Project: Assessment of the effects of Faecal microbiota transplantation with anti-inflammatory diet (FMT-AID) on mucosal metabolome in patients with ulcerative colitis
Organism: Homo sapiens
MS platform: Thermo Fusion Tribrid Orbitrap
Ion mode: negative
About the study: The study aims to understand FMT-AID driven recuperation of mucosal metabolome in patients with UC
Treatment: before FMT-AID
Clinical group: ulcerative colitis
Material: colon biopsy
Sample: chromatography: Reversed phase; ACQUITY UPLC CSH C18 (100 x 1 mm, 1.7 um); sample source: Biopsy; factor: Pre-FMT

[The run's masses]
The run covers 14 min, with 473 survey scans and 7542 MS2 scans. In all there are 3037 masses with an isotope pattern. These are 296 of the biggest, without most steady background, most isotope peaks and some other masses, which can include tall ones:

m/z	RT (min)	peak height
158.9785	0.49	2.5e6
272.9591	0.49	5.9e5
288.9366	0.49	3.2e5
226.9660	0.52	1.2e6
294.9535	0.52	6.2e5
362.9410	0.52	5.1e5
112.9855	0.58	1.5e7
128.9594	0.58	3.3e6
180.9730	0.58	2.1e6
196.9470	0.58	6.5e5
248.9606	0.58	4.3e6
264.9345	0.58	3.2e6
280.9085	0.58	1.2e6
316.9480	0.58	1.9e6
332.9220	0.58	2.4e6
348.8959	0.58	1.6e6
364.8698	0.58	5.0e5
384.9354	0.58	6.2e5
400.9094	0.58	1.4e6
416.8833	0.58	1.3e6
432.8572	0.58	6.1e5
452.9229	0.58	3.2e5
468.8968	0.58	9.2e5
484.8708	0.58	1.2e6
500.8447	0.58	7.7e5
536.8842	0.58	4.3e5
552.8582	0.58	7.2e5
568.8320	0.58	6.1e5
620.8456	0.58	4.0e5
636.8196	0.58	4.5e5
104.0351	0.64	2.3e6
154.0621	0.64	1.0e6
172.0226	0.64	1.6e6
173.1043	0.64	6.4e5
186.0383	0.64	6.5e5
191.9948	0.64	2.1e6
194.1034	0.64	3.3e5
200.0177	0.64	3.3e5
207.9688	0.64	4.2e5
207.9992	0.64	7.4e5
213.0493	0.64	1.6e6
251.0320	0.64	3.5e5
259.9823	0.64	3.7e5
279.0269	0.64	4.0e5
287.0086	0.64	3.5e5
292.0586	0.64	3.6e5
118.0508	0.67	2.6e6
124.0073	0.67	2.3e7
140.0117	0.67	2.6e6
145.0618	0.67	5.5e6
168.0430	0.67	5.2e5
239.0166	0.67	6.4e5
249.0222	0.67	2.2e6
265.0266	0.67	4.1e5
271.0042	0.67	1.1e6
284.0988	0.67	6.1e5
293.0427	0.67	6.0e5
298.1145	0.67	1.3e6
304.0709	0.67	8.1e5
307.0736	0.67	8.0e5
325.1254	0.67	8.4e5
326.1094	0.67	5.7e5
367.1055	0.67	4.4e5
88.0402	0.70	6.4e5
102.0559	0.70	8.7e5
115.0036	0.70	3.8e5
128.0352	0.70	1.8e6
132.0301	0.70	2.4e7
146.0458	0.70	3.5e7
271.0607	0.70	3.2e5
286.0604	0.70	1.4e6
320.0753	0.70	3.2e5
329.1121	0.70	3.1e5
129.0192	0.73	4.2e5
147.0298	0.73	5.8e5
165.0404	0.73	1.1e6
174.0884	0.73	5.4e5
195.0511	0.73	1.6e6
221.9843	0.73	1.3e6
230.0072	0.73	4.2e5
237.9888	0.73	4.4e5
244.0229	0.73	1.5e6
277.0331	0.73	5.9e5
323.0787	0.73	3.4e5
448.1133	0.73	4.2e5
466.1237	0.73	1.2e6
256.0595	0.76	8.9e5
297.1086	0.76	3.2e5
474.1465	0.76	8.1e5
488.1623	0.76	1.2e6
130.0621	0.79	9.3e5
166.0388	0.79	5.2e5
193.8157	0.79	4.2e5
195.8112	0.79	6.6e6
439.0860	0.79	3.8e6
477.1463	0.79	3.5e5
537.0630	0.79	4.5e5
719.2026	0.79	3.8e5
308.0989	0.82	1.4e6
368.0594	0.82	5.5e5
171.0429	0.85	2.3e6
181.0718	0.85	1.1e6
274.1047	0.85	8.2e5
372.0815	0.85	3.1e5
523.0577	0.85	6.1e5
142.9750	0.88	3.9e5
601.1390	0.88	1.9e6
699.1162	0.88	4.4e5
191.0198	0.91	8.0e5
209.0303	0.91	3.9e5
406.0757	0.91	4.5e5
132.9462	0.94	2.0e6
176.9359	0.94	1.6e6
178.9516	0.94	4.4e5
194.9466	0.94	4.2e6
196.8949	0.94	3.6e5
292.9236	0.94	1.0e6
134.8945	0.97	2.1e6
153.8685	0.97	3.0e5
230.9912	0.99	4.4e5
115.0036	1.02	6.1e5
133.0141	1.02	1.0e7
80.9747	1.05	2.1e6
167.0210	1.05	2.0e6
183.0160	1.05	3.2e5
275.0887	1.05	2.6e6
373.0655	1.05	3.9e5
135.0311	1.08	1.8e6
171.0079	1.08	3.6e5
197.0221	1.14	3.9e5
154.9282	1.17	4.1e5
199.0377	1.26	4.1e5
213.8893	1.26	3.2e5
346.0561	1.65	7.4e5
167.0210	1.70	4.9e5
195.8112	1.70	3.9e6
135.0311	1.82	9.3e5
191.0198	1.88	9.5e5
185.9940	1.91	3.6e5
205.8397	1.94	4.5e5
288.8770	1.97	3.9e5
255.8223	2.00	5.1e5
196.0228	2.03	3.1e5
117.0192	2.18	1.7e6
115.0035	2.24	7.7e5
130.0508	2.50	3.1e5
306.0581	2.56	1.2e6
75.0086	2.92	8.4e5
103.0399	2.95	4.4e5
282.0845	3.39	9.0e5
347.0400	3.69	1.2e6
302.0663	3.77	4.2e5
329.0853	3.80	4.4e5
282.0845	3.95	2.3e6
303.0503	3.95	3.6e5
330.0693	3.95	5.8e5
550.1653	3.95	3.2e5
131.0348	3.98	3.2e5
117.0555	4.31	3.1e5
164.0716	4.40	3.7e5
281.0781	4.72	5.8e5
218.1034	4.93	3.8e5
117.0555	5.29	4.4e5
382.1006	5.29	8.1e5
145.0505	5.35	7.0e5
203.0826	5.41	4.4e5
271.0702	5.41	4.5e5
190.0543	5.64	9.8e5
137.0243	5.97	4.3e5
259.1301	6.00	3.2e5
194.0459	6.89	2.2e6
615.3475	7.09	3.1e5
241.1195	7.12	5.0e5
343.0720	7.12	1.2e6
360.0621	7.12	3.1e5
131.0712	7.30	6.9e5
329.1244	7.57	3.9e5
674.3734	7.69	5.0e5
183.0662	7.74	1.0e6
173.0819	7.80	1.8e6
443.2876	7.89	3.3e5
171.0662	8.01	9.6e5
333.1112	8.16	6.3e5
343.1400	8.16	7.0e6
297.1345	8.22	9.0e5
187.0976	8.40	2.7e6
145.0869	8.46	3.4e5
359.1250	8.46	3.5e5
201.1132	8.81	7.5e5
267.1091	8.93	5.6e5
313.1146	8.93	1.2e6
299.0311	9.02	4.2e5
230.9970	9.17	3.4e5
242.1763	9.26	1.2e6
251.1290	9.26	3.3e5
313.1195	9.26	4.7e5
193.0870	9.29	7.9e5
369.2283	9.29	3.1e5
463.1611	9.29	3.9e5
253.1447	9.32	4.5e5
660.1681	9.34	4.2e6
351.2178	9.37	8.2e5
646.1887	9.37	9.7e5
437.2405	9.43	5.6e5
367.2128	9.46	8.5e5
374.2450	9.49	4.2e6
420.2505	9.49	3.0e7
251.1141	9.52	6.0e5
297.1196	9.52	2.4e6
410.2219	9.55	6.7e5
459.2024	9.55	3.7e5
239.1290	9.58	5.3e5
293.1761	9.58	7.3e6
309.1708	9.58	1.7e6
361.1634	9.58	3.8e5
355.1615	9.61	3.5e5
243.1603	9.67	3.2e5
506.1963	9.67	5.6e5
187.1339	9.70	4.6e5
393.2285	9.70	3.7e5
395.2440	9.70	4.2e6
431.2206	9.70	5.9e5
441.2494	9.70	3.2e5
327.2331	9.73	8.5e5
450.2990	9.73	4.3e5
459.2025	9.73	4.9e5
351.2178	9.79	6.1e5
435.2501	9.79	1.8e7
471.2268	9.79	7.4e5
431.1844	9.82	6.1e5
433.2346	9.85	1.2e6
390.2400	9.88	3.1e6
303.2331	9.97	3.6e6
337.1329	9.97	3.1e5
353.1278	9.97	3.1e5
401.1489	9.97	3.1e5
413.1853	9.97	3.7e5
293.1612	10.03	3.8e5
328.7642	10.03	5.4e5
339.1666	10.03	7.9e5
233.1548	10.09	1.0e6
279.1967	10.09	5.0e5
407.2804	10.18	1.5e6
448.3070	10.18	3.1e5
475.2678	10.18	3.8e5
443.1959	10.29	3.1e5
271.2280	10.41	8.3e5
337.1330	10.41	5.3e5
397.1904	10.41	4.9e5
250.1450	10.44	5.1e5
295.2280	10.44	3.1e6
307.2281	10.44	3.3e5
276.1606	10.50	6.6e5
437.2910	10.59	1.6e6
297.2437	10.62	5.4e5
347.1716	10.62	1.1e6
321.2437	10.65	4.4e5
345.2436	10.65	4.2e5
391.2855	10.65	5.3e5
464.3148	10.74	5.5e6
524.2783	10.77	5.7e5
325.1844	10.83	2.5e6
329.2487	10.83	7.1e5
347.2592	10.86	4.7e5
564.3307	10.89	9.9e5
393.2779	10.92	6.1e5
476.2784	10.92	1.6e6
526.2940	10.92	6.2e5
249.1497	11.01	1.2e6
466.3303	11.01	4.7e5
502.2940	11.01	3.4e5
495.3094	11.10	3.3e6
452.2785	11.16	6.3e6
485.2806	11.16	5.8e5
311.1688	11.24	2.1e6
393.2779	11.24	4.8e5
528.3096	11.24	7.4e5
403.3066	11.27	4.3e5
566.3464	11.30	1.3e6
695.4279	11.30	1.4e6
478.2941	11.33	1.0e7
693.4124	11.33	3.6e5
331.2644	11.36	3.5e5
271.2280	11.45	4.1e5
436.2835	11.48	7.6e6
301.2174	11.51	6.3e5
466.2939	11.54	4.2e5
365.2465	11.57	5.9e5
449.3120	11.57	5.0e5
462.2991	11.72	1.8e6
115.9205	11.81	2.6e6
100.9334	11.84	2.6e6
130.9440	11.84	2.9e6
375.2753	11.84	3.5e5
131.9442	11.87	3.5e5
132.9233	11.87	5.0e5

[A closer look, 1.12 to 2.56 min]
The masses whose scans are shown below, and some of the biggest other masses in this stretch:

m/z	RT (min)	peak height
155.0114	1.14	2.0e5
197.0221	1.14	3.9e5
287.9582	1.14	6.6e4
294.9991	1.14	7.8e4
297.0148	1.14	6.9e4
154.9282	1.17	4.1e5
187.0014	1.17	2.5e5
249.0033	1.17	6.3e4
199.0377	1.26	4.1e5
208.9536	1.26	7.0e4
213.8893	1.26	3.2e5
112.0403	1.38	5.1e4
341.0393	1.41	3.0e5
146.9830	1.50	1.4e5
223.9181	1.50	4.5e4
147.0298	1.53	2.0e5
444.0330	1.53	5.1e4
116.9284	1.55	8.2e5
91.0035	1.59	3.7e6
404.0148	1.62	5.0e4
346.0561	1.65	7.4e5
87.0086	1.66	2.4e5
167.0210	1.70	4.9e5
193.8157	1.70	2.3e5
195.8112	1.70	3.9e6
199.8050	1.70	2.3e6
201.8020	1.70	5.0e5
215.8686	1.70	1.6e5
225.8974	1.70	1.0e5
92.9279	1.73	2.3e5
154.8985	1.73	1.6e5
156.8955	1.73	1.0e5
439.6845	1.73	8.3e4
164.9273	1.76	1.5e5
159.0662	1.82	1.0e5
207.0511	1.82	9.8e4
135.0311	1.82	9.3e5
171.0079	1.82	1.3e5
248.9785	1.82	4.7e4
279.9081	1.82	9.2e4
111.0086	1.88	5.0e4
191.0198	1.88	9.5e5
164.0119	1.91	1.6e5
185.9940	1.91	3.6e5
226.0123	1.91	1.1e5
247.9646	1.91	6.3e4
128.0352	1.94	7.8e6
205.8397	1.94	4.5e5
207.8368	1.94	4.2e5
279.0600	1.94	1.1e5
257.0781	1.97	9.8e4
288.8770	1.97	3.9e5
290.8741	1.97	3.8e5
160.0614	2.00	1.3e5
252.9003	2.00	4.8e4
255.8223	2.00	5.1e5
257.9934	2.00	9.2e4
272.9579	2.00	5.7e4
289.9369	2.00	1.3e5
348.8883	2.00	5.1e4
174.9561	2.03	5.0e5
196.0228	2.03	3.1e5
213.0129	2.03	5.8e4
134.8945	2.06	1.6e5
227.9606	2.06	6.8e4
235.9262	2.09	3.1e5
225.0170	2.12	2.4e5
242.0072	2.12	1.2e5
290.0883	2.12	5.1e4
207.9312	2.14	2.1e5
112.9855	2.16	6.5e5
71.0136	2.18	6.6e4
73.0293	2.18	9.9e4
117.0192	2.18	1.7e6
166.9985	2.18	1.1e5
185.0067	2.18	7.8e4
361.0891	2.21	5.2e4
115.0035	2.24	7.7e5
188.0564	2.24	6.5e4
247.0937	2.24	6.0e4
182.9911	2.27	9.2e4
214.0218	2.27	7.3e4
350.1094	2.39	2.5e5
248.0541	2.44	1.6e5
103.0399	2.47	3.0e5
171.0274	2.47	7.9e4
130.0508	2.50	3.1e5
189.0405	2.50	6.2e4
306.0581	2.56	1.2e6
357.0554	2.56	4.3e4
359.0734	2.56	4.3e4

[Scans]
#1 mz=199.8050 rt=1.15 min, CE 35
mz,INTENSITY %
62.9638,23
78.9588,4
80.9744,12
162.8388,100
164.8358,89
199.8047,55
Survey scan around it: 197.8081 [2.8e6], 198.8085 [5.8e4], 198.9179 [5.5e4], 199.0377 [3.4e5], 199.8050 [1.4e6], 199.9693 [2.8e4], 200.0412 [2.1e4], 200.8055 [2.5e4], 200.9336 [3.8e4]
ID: Likely inorganic or metal-containing ion. (p = 0.80)

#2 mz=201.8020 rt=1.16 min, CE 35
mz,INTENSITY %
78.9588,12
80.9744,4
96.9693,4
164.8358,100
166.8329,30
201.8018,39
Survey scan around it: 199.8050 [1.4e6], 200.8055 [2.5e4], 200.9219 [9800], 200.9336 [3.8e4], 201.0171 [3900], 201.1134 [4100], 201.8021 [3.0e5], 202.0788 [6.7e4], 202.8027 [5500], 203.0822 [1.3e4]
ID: Likely inorganic or metal-containing ion. (p = 0.80)

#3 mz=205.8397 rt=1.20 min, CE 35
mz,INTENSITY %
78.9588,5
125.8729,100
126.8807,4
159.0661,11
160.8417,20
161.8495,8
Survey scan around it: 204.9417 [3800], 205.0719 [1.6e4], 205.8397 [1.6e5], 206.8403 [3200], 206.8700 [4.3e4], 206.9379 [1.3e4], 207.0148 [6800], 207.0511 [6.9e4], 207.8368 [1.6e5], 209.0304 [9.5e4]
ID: Likely inorganic or metal-containing ion. (p = 0.80)

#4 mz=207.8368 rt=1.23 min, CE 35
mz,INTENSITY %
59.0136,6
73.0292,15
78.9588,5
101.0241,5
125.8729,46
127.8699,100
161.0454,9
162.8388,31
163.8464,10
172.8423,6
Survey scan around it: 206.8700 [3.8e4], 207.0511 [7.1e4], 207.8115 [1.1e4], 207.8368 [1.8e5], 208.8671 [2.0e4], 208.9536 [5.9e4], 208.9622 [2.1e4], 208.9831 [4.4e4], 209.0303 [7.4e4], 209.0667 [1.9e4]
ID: Likely inorganic or metal-containing ion. (p = 0.80)

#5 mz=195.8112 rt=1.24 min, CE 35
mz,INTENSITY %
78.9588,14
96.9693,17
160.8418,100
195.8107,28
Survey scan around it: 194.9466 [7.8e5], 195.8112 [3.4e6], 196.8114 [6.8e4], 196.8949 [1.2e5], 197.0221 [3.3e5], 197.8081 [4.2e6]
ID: Likely inorganic or metal-containing ion. (p = 0.80)

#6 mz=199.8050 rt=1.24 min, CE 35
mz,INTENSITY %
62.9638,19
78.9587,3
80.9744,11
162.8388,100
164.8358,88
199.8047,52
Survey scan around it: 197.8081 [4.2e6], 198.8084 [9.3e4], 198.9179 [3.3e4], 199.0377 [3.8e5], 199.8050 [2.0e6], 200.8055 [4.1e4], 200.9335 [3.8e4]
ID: Likely inorganic or metal-containing ion. (p = 0.80)

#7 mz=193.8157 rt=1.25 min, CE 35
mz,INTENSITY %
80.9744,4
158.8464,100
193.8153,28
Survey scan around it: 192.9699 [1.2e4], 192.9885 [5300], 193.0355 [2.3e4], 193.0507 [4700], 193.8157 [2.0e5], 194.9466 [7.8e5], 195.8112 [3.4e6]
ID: Likely inorganic or metal-containing ion. A better scan would help confirm this. (p = 0.78)

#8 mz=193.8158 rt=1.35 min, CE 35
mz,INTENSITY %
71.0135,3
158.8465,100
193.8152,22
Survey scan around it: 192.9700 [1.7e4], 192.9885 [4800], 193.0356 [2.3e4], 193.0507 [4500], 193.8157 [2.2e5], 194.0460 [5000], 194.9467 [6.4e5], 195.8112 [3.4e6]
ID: Likely inorganic or metal-containing ion. A better scan would help confirm this. (p = 0.78)

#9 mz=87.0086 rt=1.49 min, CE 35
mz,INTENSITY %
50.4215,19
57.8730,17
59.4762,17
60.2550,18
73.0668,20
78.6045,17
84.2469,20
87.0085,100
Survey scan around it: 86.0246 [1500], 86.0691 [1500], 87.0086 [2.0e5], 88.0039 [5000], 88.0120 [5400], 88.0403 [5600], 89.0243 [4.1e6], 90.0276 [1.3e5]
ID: Best ion formula, uncertain: C3H3O3-. Another ion of the same compound would help confirm this. Some main peaks are unassigned, so the spectrum may be mixed.

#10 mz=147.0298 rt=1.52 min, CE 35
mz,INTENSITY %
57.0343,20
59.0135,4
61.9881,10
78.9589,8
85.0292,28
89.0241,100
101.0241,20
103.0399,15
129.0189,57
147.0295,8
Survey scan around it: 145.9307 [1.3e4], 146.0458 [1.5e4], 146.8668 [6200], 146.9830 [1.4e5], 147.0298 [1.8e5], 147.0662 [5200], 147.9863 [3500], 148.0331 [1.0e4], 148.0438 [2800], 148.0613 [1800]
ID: Ion formula C5H7O5-; adduct and structure open. (p = 1.00).
Peak formulas, by exact mass:
  57.0343 C3H5O-
  85.0292 C4H5O2-
  89.0241 C3H5O3-
  101.0241 C4H5O3-
  103.0399 C4H7O3-
  129.0189 C5H5O4-
  147.0295 C5H7O5- precursor

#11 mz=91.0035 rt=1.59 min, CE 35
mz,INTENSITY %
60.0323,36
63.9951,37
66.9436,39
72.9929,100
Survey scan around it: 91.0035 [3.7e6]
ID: Ion formula C2H3O4-; adduct and structure open. A better scan would help confirm this.

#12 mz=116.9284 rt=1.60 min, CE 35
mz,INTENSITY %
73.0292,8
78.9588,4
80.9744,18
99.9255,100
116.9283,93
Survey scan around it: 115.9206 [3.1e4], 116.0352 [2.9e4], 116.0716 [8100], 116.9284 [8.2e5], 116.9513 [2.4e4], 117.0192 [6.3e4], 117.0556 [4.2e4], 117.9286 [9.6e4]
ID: Likely inorganic or metal-containing ion. (p = 0.80)

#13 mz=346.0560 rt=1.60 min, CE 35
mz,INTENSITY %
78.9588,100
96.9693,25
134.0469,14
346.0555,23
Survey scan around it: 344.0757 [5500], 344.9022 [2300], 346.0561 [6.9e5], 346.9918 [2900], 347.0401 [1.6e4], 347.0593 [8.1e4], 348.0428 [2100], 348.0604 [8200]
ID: Putatively adenosine 5'-monophosphate (C10H14N5O7P, [M-H]-): Nc1ncnc2c1ncn2C1OC(COP(=O)(O)O)C(O)C1O Could also be 3'-AMP (Nc1ncnc2c1ncn2C1OC(CO)C(OP(=O)(O)O)C1O).
Peak formulas, by exact mass:
  78.9588 O3P-
  96.9693 H2O4P-
  134.0469 C5H4N5-
  346.0555 C10H13N5O7P- precursor

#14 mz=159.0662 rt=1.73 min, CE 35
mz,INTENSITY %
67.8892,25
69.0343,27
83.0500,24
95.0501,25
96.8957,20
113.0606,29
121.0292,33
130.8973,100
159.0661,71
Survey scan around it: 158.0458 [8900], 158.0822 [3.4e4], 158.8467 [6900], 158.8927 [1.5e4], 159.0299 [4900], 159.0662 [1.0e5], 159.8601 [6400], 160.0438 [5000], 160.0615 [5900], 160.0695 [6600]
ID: Best ion formula, uncertain: C7H11O4-.

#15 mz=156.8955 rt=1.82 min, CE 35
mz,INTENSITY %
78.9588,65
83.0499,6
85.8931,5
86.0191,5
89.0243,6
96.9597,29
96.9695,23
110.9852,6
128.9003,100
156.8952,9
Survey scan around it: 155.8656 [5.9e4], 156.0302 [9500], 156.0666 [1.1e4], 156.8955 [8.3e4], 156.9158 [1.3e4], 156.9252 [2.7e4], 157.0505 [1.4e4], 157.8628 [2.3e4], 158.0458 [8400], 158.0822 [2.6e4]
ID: Likely inorganic or metal-containing ion. (p = 0.80)

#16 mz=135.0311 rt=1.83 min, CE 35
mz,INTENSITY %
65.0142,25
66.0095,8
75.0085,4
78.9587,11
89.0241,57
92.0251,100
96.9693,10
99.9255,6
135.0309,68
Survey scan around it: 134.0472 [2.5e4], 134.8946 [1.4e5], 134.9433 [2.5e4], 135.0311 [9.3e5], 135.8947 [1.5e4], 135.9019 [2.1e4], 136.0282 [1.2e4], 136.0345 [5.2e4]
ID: Ion formula C5H3N4O-; adduct and structure open. (p = 0.99).
Peak formulas, by exact mass:
  65.0142 C3HN2-
  92.0251 C4H2N3-
  135.0309 C5H3N4O- precursor

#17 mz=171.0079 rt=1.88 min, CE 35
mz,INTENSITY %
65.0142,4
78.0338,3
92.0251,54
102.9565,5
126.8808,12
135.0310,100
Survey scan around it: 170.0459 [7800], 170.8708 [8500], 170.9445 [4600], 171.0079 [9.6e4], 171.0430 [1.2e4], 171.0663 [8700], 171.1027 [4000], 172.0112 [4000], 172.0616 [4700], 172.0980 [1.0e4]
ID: Ion formula C5H4ClN4O-; adduct and structure open. (p = 1.00).
Peak formulas, by exact mass:
  65.0142 C3HN2-
  92.0251 C4H2N3-
  135.0310 C5H3N4O-

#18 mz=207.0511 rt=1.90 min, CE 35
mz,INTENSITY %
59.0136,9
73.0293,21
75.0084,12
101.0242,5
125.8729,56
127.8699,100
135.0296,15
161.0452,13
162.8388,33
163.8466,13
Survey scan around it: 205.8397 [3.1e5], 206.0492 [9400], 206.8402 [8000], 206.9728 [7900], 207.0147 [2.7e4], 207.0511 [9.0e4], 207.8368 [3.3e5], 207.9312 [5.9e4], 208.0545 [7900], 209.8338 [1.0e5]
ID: Ion formula C7H11O7-; adduct and structure open. Some main peaks are unassigned, so the spectrum may be mixed.

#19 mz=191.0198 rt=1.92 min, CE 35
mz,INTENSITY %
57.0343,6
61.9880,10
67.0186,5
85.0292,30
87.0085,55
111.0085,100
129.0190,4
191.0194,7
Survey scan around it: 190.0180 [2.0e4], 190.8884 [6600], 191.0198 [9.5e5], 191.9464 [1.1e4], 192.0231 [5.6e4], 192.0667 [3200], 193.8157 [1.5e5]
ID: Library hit: Citric acid; C6H8O7; [M-H]-; O=C(O)CC(O)(CC(=O)O)C(=O)O. Belongs to Organic acids and derivatives > Carboxylic acids and derivatives.
Peak formulas, by exact mass:
  57.0343 C3H5O-
  67.0186 C4H3O-
  85.0292 C4H5O2-
  87.0085 C3H3O3-
  111.0085 C5H3O3-
  129.0190 C5H5O4-
  191.0194 C6H7O7- precursor

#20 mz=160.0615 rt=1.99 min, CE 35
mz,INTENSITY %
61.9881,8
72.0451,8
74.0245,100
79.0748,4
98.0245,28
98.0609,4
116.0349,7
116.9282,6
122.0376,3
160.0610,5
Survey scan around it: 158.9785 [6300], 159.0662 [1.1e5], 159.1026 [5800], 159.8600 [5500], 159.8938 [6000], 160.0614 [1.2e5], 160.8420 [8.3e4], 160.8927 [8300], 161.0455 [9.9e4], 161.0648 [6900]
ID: Likely formula C6H11NO4 ([M-H]-, ion C6H10NO4-). (p = 1.00). Class: Carboxylic acids and derivatives.
Structure candidates for C6H11NO4 [M-H]-, most likely first:
  N-acetyl-threonine, CC(=O)NC(C(=O)O)C(C)O 26%
  3-hydroxybutyroyl glycine, CC(O)CC(=O)NCC(=O)O 5%
  other 69%
Peak formulas, by exact mass:
  72.0451 C3H6NO-
  74.0245 C2H4NO2-
  98.0245 C4H4NO2-
  98.0609 C5H8NO-
  116.0349 C4H6NO3-
  160.0610 C6H10NO4- precursor

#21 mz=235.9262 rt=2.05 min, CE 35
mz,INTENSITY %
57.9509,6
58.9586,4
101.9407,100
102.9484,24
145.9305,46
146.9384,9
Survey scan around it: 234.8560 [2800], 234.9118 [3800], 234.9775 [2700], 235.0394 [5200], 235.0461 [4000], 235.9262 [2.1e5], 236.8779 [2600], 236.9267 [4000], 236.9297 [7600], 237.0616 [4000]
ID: Likely inorganic or metal-containing ion. (p = 0.80)

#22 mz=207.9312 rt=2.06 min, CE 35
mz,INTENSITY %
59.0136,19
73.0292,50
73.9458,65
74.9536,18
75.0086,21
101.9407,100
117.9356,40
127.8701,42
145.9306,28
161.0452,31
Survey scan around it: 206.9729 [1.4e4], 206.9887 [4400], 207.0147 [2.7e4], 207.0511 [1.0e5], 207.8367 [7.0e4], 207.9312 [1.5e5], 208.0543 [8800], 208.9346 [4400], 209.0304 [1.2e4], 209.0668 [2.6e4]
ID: Likely inorganic or metal-containing ion. (p = 0.80)

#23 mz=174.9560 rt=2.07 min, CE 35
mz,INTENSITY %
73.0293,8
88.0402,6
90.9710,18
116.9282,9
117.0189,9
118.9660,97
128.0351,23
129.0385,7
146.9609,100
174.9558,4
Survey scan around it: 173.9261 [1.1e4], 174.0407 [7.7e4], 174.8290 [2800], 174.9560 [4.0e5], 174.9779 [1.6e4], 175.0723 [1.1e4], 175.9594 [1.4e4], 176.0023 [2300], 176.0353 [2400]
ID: Likely inorganic or metal-containing ion. (p = 0.80)

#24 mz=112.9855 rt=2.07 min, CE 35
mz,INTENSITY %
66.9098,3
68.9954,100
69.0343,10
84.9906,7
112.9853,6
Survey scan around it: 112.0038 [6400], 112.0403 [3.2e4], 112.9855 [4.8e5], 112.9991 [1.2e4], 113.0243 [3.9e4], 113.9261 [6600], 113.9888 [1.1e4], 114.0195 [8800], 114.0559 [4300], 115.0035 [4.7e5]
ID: Likely Trifluoroacetic acid, O=C(O)C(F)(F)F (C2HF3O2, [M-H]-). (p = 0.81). Class: Carboxylic acids and derivatives.
Structure candidates for C2HF3O2 [M-H]-, most likely first:
  Trifluoroacetic acid, O=C(O)C(F)(F)F 81%
  other 19%
Peak formulas, by exact mass:
  68.9954 CF3-
  84.9906 CF3O-
  112.9853 C2F3O2- precursor

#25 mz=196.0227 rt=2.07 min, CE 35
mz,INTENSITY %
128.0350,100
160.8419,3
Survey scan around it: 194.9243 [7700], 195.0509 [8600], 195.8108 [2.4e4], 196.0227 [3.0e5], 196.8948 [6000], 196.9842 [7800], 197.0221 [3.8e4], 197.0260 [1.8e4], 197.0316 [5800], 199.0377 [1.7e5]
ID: Ion formula C6H7NNaO5-; adduct and structure open. Another ion of the same compound would help confirm this. (p = 0.95).
Peak formulas, by exact mass:
  128.0350 C5H6NO3-

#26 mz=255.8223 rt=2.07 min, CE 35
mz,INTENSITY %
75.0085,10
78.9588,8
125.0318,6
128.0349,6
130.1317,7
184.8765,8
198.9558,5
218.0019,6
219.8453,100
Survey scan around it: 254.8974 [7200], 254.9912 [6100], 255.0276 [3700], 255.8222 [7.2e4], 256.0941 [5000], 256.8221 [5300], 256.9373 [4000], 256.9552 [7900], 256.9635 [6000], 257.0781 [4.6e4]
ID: Likely inorganic or metal-containing ion. A better scan would help confirm this. (p = 0.78)

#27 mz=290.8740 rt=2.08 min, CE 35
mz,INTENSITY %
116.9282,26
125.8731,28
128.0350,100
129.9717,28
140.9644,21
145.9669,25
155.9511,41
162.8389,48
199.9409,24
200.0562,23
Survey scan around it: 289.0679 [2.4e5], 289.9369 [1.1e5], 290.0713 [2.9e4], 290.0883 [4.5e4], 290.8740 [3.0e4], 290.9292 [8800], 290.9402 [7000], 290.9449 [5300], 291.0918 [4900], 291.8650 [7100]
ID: Likely inorganic or metal-containing ion. (p = 0.80) The spectrum may be mixed.

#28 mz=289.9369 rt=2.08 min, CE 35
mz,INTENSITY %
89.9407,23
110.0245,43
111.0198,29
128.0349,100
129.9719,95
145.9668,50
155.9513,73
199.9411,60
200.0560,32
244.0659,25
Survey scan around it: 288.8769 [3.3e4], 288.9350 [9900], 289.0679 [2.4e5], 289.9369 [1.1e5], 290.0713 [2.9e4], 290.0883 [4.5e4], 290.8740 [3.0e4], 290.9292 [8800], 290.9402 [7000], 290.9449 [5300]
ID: Likely iron adduct ion: FeC7H6O9-. (p = 0.53)

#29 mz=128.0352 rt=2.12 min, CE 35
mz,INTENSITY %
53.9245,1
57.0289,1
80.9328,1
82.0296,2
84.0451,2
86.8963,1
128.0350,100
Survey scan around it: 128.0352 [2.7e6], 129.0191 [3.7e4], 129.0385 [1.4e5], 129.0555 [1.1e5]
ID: Ion formula C5H6NO3-; adduct and structure open. (p = 0.98).
Peak formulas, by exact mass:
  82.0296 C4H4NO-
  84.0451 C4H6NO-
  128.0350 C5H6NO3- precursor

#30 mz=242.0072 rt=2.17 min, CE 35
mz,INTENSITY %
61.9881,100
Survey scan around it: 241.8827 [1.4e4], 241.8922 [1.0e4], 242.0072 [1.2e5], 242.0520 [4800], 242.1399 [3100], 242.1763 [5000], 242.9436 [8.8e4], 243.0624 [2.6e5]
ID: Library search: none. Ranked ion formulas (unconfirmed): C5H9NO8P-, score 0.84.

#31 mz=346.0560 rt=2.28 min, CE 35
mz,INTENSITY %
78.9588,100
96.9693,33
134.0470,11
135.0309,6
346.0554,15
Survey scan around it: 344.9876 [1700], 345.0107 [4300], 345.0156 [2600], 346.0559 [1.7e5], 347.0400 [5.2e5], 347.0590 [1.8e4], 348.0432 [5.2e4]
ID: [M-H]-, C10H14N5O7P, Nc1ncnc2c1ncn2C1OC(COP(=O)(O)O)C(O)C1O, adenosine 5'-monophosphate [level 2] The spectrum does not separate it from 2'-Deoxyguanosine 5'-monophosphate (Nc1nc(=O)c2ncn(C3CC(O)C(COP(=O)(O)O)O3)c2[nH]1).
Peak formulas, by exact mass:
  78.9588 O3P-
  96.9693 H2O4P-
  134.0470 C5H4N5-
  346.0554 C10H13N5O7P- precursor

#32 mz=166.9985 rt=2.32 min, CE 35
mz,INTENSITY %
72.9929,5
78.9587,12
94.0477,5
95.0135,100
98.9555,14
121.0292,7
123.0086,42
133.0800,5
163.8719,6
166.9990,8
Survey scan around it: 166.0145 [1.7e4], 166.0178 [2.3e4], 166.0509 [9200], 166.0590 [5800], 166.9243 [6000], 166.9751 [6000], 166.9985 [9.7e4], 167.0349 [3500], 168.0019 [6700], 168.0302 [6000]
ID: Likely formula C7H4O5 ([M-H]-, ion C7H3O5-). (p = 0.95).
Structure candidates for C7H4O5 [M-H]-, most likely first:
  6-hydroxy-3,4-dioxocyclohexa-1,5-diene-1-carboxylic acid, O=C(O)C1=CC(=O)C(=O)C=C1O 37%
  6-formyl-4-oxopyran-2-carboxylic acid, O=Cc1cc(=O)cc(C(=O)O)o1 10%
  2-oxo-3-(5-oxofuran-2-ylidene)propanoic acid, O=C1C=CC(=CC(=O)C(=O)O)O1 7%
  3-(2,5-dioxofuran-3-yl)prop-2-enoic acid, O=C(O)C=CC1=CC(=O)OC1=O 4%
  other 42%
Peak formulas, by exact mass:
  95.0135 C5H3O2-
  166.9990 C7H3O5- precursor

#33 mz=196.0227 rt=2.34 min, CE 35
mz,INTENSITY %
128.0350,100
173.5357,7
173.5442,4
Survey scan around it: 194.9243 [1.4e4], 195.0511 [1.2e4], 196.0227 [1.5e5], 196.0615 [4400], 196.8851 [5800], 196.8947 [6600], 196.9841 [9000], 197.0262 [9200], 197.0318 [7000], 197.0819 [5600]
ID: Ion formula C6H7NNaO5-; adduct and structure open. Another ion of the same compound would help confirm this. (p = 0.92).
Peak formulas, by exact mass:
  128.0350 C5H6NO3-

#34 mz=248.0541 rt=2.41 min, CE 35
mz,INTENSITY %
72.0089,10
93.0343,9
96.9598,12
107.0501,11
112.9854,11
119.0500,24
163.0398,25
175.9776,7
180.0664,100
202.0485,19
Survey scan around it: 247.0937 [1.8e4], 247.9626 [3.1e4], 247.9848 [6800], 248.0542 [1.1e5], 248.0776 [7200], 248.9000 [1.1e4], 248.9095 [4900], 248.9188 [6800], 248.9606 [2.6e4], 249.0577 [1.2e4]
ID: Ion formula C10H11NNaO5-; adduct and structure open. Another ion of the same compound would help confirm this. (p = 0.95).
Peak formulas, by exact mass:
  72.0089 C2H2NO2-
  93.0343 C6H5O-
  107.0501 C7H7O-
  112.9854 C2H2NaO4-
  119.0500 C8H7O-
  163.0398 C9H7O3-
  180.0664 C9H10NO3-
  202.0485 C9H9NNaO3-

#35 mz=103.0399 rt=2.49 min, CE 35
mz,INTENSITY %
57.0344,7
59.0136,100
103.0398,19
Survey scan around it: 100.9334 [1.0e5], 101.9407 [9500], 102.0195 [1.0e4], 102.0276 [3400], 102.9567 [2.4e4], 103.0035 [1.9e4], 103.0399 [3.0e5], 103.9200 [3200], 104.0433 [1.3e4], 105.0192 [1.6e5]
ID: Ion formula C4H7O3-; adduct and structure open. (p = 0.99).
Peak formulas, by exact mass:
  57.0344 C3H5O-
  59.0136 C2H3O2-
  103.0398 C4H7O3- precursor

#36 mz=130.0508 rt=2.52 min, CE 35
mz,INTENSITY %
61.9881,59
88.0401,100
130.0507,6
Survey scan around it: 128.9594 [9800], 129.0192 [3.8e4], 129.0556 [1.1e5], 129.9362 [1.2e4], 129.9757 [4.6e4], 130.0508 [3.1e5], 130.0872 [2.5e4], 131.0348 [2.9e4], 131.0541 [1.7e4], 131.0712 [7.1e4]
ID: Ion formula C5H8NO3-; adduct and structure open. (p = 0.98). Class: Carboxylic acids and derivatives.
Peak formulas, by exact mass:
  88.0401 C3H6NO2-
  130.0507 C5H8NO3- precursor

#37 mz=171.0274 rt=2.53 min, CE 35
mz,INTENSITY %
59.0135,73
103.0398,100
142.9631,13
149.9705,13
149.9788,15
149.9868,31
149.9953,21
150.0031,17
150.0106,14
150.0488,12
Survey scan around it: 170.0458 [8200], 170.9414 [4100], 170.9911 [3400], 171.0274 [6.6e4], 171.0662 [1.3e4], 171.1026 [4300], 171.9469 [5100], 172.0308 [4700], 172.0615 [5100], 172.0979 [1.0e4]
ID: Ion formula C5H8NaO5-; adduct and structure open. Another ion of the same compound would help confirm this. (p = 0.97).
Peak formulas, by exact mass:
  59.0135 C2H3O2-
  103.0398 C4H7O3-

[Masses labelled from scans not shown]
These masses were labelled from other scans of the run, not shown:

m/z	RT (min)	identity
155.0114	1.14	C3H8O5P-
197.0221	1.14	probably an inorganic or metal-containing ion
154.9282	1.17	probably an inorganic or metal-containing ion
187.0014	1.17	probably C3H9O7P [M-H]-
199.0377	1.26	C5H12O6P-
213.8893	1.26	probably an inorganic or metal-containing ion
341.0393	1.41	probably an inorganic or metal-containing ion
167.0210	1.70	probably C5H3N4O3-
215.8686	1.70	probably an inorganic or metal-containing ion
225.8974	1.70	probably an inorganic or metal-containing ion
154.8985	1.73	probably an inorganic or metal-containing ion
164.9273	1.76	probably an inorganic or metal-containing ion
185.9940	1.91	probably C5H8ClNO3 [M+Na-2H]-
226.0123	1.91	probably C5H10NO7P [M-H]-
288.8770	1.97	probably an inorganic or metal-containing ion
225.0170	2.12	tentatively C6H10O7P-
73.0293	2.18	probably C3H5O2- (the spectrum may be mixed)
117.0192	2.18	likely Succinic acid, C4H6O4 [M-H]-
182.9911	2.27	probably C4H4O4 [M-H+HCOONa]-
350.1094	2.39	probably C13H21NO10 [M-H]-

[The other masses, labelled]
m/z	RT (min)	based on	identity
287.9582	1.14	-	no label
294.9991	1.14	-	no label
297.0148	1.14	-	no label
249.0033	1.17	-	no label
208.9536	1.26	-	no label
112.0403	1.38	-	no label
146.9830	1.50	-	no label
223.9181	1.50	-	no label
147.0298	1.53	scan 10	C5H7O5-
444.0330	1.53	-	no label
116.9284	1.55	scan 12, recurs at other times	probably an inorganic or metal-containing ion (perhaps background, or a peak's tail)
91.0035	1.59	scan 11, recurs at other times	probably C2H3O4- (perhaps background, or a peak's tail)
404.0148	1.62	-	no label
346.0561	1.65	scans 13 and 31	putatively adenosine 5'-monophosphate or an isomer, C10H14N5O7P [M-H]-
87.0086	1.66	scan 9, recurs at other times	tentatively C3H3O3- (the spectrum may be mixed) (perhaps background, or a peak's tail)
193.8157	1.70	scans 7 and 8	probably an inorganic or metal-containing ion
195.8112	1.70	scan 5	probably an inorganic or metal-containing ion
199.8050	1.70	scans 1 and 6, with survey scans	probably an isotope peak of 197.8081
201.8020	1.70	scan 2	probably an inorganic or metal-containing ion
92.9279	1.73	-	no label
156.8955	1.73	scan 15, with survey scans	probably an isotope peak of 154.8985
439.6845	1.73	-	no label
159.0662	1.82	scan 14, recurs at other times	tentatively C7H11O4- (perhaps background, or a peak's tail)
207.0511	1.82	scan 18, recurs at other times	probably C7H11O7- (the spectrum may be mixed) (perhaps background, or a peak's tail)
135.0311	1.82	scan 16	C5H3N4O-
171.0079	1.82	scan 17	C5H4ClN4O-
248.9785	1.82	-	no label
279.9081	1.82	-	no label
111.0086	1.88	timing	probably an in-source fragment of the molecule that gives 191.0198 (putatively Citric acid)
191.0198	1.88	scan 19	putatively Citric acid, C6H8O7 [M-H]-
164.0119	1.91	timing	probably [M-H]- of the molecule that gives 185.9940 (C5H8ClNO3)
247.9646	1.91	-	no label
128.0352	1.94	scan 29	C5H6NO3-, which with 257.0781 and 279.0600 fits [M-H]- of C5H7NO3
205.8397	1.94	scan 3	probably an inorganic or metal-containing ion
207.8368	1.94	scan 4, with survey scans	probably an isotope peak of 205.8397
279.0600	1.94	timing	probably [2M+Na-2H]- of the molecule that gives 128.0352 (C5H7NO3)
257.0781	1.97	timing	probably [2M-H]- of the molecule that gives 128.0352 (C5H7NO3)
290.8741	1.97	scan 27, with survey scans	probably an isotope peak of 288.8770
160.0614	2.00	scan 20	probably C6H11NO4 [M-H]-
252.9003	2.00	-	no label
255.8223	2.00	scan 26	probably an inorganic or metal-containing ion
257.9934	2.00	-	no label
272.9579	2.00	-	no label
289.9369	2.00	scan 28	probably an iron adduct ion
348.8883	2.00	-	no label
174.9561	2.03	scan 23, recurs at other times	probably an inorganic or metal-containing ion (perhaps background, or a peak's tail)
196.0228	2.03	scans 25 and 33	probably C6H7NNaO5-
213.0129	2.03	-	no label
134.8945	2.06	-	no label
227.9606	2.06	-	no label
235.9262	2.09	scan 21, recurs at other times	probably an inorganic or metal-containing ion (perhaps background, or a peak's tail)
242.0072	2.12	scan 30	no label
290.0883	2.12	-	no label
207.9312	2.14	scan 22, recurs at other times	probably an inorganic or metal-containing ion (perhaps background, or a peak's tail)
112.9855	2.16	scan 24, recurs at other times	likely Trifluoroacetic acid, C2HF3O2 [M-H]-, usually a lab contaminant (perhaps background, or a peak's tail)
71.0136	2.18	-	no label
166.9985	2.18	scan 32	probably C7H4O5 [M-H]-
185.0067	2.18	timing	probably [M-H+HCOONa]- of the molecule that gives 117.0192 (likely Succinic acid)
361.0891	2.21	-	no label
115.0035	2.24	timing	probably [M-H]- of the molecule that gives 182.9911 (C4H4O4)
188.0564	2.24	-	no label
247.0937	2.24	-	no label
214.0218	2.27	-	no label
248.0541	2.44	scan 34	probably C10H11NNaO5-
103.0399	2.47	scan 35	C4H7O3-
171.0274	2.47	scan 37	probably C5H8NaO5-
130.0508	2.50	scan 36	C5H8NO3-
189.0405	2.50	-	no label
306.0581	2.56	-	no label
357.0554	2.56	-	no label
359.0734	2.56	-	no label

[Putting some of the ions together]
- At 1.88 min, 2 masses probably come from one molecule, putatively Citric acid (C6H8O7): 191.0198 [M-H]- and 111.0086 fragment.
- At 1.91 min, 2 masses probably come from one molecule, C5H8ClNO3: 185.9940 [M+Na-2H]- and 164.0119 [M-H]-.
- At 1.94 min, 3 masses probably come from one molecule, C5H7NO3: 128.0352 [M-H]-, 257.0781 [2M-H]- and 279.0600 [2M+Na-2H]-.
- At 2.18 min, 2 masses probably come from one molecule, likely Succinic acid (C4H6O4): 117.0192 [M-H]- and 185.0067 [M-H+HCOONa]-.
- At 2.27 min, 2 masses probably come from one molecule, C4H4O4: 182.9911 [M-H+HCOONa]- and 115.0035 [M-H]-.